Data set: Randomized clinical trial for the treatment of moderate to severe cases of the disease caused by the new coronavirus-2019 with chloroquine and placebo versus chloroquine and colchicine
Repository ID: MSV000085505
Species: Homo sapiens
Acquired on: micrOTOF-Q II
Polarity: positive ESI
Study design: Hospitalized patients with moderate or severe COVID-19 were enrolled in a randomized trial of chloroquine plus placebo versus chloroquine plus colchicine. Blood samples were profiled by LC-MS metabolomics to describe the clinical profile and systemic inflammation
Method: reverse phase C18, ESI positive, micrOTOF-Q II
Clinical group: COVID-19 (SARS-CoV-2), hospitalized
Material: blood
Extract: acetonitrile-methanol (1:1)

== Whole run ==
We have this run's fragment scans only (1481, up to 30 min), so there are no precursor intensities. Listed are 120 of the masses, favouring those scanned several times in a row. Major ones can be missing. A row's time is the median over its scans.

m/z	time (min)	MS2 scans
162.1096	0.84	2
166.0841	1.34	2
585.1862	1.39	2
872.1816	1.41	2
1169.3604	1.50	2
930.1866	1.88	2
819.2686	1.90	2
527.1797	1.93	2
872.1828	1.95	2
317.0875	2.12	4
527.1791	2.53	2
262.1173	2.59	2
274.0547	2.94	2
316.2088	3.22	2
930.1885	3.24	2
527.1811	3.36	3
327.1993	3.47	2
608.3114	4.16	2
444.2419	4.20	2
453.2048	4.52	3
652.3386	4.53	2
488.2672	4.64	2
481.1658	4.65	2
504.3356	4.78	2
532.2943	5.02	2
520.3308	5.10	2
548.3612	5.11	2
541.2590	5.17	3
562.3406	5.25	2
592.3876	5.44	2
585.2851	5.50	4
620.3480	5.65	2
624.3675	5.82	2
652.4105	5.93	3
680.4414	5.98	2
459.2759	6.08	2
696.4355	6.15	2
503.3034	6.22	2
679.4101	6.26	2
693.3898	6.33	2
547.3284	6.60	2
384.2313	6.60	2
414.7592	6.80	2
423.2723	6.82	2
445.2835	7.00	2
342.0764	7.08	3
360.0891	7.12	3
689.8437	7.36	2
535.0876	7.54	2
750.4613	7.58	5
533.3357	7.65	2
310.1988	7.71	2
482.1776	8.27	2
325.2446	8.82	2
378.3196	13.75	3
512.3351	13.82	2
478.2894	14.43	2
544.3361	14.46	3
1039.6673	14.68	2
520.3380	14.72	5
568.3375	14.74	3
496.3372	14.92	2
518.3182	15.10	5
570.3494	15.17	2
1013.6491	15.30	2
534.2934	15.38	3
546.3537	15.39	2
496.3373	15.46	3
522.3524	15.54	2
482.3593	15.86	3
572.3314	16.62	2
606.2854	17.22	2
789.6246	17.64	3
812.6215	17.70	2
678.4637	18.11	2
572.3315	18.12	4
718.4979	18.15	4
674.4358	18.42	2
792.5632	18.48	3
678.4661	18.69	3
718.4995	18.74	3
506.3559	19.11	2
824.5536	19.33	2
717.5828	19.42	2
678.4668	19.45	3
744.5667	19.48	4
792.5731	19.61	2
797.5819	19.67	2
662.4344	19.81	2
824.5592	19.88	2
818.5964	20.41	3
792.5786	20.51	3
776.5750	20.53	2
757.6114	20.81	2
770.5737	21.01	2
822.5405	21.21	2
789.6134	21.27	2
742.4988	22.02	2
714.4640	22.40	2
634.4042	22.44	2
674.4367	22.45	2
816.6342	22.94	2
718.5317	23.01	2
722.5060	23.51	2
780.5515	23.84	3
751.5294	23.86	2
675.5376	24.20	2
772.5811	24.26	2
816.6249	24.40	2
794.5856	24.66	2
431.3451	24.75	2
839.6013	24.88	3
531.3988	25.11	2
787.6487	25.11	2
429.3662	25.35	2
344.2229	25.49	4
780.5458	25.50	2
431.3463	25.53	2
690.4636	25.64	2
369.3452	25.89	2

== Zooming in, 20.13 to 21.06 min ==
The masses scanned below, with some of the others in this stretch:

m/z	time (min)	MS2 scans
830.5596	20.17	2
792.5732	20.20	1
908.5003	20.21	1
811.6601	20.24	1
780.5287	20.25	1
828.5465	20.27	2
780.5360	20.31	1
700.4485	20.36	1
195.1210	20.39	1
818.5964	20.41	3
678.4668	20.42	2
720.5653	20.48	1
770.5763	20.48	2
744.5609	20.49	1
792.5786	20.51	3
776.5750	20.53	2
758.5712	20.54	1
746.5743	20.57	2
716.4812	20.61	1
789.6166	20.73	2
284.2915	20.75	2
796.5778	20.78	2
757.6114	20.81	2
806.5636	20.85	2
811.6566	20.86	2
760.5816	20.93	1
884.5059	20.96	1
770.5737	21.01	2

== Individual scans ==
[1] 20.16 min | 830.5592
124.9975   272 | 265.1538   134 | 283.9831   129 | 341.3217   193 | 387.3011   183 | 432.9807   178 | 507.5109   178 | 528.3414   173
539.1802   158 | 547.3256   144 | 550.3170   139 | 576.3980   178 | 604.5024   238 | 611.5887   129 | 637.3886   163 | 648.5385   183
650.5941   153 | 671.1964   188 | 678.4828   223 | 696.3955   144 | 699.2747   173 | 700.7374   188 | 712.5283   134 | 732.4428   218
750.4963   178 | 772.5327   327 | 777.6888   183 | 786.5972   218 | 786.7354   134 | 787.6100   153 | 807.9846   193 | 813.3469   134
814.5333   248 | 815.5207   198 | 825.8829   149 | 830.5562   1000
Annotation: Ion formula probably C46H82NNaO8P+. This ion alone may not settle the call.

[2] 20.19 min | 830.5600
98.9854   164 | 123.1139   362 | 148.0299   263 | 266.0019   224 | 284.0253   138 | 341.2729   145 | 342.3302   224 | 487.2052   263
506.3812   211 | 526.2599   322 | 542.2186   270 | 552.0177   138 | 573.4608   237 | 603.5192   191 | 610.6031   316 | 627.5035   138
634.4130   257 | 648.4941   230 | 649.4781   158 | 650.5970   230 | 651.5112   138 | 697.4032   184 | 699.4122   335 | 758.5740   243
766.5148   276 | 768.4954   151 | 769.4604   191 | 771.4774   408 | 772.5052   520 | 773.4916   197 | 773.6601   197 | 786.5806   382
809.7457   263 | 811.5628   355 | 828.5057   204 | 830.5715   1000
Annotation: Tentatively the lipid PC 38:5 (C46H82NO8P, [M+Na]+). This ion alone may not settle the call. Estimated probability 0.65.

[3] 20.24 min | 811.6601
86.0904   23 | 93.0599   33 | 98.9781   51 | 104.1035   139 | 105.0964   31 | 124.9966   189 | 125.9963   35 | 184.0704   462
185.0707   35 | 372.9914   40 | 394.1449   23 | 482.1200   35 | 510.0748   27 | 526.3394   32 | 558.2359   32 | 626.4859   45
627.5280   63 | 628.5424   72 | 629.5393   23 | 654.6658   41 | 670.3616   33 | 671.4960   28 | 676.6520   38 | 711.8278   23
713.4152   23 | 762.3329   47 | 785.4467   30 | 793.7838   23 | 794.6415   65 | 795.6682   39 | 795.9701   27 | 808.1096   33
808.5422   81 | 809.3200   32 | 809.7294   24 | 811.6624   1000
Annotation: Peaks explained: 628.5424 C37H75NO4P+, 124.9966 C4HN2O3+. Ion formula probably C47H92N2O6P+.

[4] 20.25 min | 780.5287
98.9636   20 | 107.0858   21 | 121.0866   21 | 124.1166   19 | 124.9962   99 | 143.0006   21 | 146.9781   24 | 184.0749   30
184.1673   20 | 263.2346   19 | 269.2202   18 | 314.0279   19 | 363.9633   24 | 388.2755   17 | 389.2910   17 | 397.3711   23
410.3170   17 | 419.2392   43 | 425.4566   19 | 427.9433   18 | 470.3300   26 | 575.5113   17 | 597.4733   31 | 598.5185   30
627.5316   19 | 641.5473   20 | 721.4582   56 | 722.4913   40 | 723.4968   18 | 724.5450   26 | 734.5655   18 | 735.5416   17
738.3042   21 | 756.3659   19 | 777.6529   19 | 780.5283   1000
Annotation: Mass differences fit C3H9N to 721.4582. By mass alone: 107.0858 C8H11+.

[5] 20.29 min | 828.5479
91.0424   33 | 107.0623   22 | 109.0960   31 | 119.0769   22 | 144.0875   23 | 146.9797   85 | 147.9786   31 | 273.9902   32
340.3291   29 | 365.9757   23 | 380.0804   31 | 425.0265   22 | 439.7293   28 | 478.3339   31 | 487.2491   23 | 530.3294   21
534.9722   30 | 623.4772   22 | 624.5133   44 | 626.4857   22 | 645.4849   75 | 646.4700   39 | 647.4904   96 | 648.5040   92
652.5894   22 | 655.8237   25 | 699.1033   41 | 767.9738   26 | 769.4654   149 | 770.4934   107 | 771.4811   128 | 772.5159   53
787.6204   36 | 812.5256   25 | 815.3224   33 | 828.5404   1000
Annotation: Ion formula probably C46H80NNaO8P+.

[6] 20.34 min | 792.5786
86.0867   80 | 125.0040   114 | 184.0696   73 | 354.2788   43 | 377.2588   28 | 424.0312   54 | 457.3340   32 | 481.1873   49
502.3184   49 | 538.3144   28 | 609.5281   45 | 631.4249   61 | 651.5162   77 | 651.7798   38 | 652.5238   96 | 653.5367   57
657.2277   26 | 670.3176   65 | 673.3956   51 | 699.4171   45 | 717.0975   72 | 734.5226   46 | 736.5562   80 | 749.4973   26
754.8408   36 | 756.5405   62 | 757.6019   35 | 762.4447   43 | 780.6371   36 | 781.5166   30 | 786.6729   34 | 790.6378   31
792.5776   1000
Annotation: Ion formula probably C42H83NO10P+. This scan alone may not settle the call.

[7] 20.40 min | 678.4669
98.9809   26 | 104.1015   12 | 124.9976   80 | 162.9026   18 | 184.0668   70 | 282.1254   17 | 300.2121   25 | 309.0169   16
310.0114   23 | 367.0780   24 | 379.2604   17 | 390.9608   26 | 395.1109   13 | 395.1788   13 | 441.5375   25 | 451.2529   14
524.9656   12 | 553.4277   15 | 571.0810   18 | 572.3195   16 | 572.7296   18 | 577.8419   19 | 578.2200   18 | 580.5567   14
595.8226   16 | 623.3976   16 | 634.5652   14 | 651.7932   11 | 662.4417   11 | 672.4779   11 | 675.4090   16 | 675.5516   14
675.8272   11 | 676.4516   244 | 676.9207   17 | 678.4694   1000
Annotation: Peaks explained: 662.4417 C34H65NO9P+, 395.1788 C17H32O8P+, 379.2604 C19H40O5P+. Ion formula probably C35H69NO9P+.

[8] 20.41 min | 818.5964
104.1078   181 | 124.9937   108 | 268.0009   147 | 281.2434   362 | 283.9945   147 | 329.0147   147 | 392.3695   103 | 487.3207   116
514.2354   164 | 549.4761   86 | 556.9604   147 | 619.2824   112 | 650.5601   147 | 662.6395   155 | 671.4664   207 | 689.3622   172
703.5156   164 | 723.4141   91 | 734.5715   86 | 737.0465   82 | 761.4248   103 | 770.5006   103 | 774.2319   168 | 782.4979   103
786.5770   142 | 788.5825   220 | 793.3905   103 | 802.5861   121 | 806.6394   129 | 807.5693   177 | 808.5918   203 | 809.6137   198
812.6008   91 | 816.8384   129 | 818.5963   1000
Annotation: Mass differences fit CH2O to 788.5825. By mass alone: 104.1078 C5H14NO+.

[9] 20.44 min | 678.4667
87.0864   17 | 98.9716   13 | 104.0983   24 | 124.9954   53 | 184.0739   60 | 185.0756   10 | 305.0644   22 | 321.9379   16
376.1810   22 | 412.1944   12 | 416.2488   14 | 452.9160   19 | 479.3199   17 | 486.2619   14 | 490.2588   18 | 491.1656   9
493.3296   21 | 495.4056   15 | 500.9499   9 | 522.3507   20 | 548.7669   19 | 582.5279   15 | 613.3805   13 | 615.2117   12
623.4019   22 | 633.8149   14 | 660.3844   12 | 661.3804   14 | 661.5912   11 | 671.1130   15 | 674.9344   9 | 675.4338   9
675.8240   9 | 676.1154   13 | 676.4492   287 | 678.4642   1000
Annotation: Ion formula probably C35H69NO9P+.

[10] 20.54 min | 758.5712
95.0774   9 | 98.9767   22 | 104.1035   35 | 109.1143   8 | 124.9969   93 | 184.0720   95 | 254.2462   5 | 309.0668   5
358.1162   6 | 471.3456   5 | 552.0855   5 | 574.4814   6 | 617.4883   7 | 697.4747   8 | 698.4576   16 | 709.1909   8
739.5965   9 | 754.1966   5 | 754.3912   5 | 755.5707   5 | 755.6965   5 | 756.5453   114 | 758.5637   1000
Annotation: Composition C42H81NO8P+; not identified further. This scan alone may not settle the call.

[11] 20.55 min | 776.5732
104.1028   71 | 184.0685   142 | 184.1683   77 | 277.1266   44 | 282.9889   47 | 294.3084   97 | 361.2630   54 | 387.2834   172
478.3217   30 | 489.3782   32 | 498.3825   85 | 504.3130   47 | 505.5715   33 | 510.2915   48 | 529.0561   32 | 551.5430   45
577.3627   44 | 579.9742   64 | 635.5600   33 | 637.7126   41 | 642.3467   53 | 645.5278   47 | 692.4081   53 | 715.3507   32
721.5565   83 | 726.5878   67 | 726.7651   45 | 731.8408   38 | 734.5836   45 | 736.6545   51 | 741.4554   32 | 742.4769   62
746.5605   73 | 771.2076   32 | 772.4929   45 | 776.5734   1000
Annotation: Mass differences fit CH2O to 746.5605, C2H8NO4P to 635.5600.

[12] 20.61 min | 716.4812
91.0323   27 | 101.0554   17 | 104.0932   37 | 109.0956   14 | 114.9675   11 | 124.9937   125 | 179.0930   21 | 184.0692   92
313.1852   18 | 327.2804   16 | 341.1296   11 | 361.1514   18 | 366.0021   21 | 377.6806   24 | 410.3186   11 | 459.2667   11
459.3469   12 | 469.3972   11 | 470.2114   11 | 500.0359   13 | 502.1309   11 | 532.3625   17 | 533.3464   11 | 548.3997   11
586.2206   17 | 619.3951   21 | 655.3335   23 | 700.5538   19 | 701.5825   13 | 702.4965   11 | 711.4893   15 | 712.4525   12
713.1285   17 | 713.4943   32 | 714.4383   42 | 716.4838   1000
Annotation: Tentatively the lipid PS O-32:3 (C38H70NO9P, [M+H]+).

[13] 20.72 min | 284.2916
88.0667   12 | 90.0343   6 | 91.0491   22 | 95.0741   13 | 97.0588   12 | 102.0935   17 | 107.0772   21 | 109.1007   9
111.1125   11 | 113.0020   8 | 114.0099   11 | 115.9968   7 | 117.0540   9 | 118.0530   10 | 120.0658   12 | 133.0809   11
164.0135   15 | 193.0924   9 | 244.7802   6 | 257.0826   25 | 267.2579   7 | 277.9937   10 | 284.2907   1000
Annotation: No confident match or formula.

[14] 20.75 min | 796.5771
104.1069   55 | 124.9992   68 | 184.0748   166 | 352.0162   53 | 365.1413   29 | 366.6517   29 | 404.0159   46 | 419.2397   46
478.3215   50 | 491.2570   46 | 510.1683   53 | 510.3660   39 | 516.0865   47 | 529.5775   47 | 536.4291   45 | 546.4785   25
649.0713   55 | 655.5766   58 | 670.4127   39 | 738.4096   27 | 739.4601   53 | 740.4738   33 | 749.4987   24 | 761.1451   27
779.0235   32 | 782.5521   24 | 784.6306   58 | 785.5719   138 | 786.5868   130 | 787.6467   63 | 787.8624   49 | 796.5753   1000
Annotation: Assigned ions: 655.5766 C40H80O4P+, 184.0748 C12H10NO+, 124.9992 C2H6O4P+. Ion formula probably C45H83NO8P+.

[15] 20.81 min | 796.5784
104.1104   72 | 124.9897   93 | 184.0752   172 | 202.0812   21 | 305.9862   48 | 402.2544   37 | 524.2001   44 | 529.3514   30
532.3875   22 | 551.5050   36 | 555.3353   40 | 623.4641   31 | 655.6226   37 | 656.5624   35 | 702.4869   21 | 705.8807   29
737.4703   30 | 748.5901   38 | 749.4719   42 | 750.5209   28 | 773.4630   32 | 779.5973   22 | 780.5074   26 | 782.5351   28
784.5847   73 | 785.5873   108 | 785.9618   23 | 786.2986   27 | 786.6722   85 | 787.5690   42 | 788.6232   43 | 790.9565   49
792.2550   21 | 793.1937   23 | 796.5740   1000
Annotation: Fragment formulas: 656.5624 C42H74NO4+, 623.4641 C33H68O8P+, 551.5050 C35H67O4+, 202.0812 C5H17NO5P+, 184.0752 C12H10NO+. Level 4: C45H83NO8P+.

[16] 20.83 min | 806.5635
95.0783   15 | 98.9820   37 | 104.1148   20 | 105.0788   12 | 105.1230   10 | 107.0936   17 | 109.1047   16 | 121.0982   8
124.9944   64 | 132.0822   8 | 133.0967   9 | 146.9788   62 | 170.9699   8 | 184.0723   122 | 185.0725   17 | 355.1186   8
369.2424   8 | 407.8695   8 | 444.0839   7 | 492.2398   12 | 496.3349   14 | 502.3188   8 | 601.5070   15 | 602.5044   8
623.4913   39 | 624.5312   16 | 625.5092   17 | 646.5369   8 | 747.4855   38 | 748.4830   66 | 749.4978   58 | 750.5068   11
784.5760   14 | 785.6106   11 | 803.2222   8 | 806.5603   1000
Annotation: C46H81NO8P+; most likely C46H80NO8P as [M+H]+. No structure assigned. Estimated probability 0.74.

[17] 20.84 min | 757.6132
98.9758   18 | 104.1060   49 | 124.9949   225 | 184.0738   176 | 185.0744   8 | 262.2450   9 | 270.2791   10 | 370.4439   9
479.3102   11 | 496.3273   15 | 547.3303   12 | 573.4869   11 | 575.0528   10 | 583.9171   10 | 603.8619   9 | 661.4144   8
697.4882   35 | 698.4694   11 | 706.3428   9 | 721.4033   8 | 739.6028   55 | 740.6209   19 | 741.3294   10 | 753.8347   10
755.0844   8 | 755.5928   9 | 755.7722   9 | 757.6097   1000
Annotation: Mass differences fit H2O to 739.6028. By mass alone: 104.1060 C5H14NO+.

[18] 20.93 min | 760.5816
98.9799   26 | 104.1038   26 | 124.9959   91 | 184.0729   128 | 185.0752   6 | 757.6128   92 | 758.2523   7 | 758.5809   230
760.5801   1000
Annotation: phosphatidylcholine; PC 34:1; C42H82NO8P; [M+H]+.

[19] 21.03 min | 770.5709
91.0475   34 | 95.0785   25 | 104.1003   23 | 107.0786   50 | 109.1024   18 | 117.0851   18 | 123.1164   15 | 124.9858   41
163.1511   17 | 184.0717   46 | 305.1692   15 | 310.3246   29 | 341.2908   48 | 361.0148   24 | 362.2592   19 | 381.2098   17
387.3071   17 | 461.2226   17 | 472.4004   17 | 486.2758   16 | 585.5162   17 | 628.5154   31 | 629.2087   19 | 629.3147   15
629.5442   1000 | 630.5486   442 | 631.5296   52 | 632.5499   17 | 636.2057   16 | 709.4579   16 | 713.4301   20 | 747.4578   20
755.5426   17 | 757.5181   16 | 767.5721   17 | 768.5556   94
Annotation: PE 38:3, C43H80NO8P, [M+H]+; phosphatidylethanolamine by its class-specific fragments.

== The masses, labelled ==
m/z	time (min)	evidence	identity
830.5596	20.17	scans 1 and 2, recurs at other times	tentatively PC 38:5, C46H82NO8P [M+Na]+ (perhaps background, or a peak's tail)
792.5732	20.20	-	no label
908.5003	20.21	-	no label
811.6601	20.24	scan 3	tentatively C47H92N2O6P+
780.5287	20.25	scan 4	no label
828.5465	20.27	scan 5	tentatively C46H80NNaO8P+
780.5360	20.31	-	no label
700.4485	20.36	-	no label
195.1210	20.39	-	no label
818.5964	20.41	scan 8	no label
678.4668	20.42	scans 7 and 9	tentatively C35H69NO9P+
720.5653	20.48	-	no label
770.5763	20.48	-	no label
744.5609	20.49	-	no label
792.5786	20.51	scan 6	tentatively C42H83NO10P+
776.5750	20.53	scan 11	no label
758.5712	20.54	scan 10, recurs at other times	probably C42H81NO8P+ (perhaps background, or a peak's tail)
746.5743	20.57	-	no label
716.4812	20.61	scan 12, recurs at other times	tentatively PS O-32:3, C38H70NO9P [M+H]+ (perhaps background, or a peak's tail)
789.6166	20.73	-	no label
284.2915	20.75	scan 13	no label
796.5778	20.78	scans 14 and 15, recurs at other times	tentatively C45H83NO8P+ (perhaps background, or a peak's tail)
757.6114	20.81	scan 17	no label
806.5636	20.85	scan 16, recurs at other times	probably C46H80NO8P [M+H]+ (perhaps background, or a peak's tail)
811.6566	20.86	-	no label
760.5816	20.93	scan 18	PC 34:1, C42H82NO8P [M+H]+
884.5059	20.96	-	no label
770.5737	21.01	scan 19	PE 38:3, C43H80NO8P [M+H]+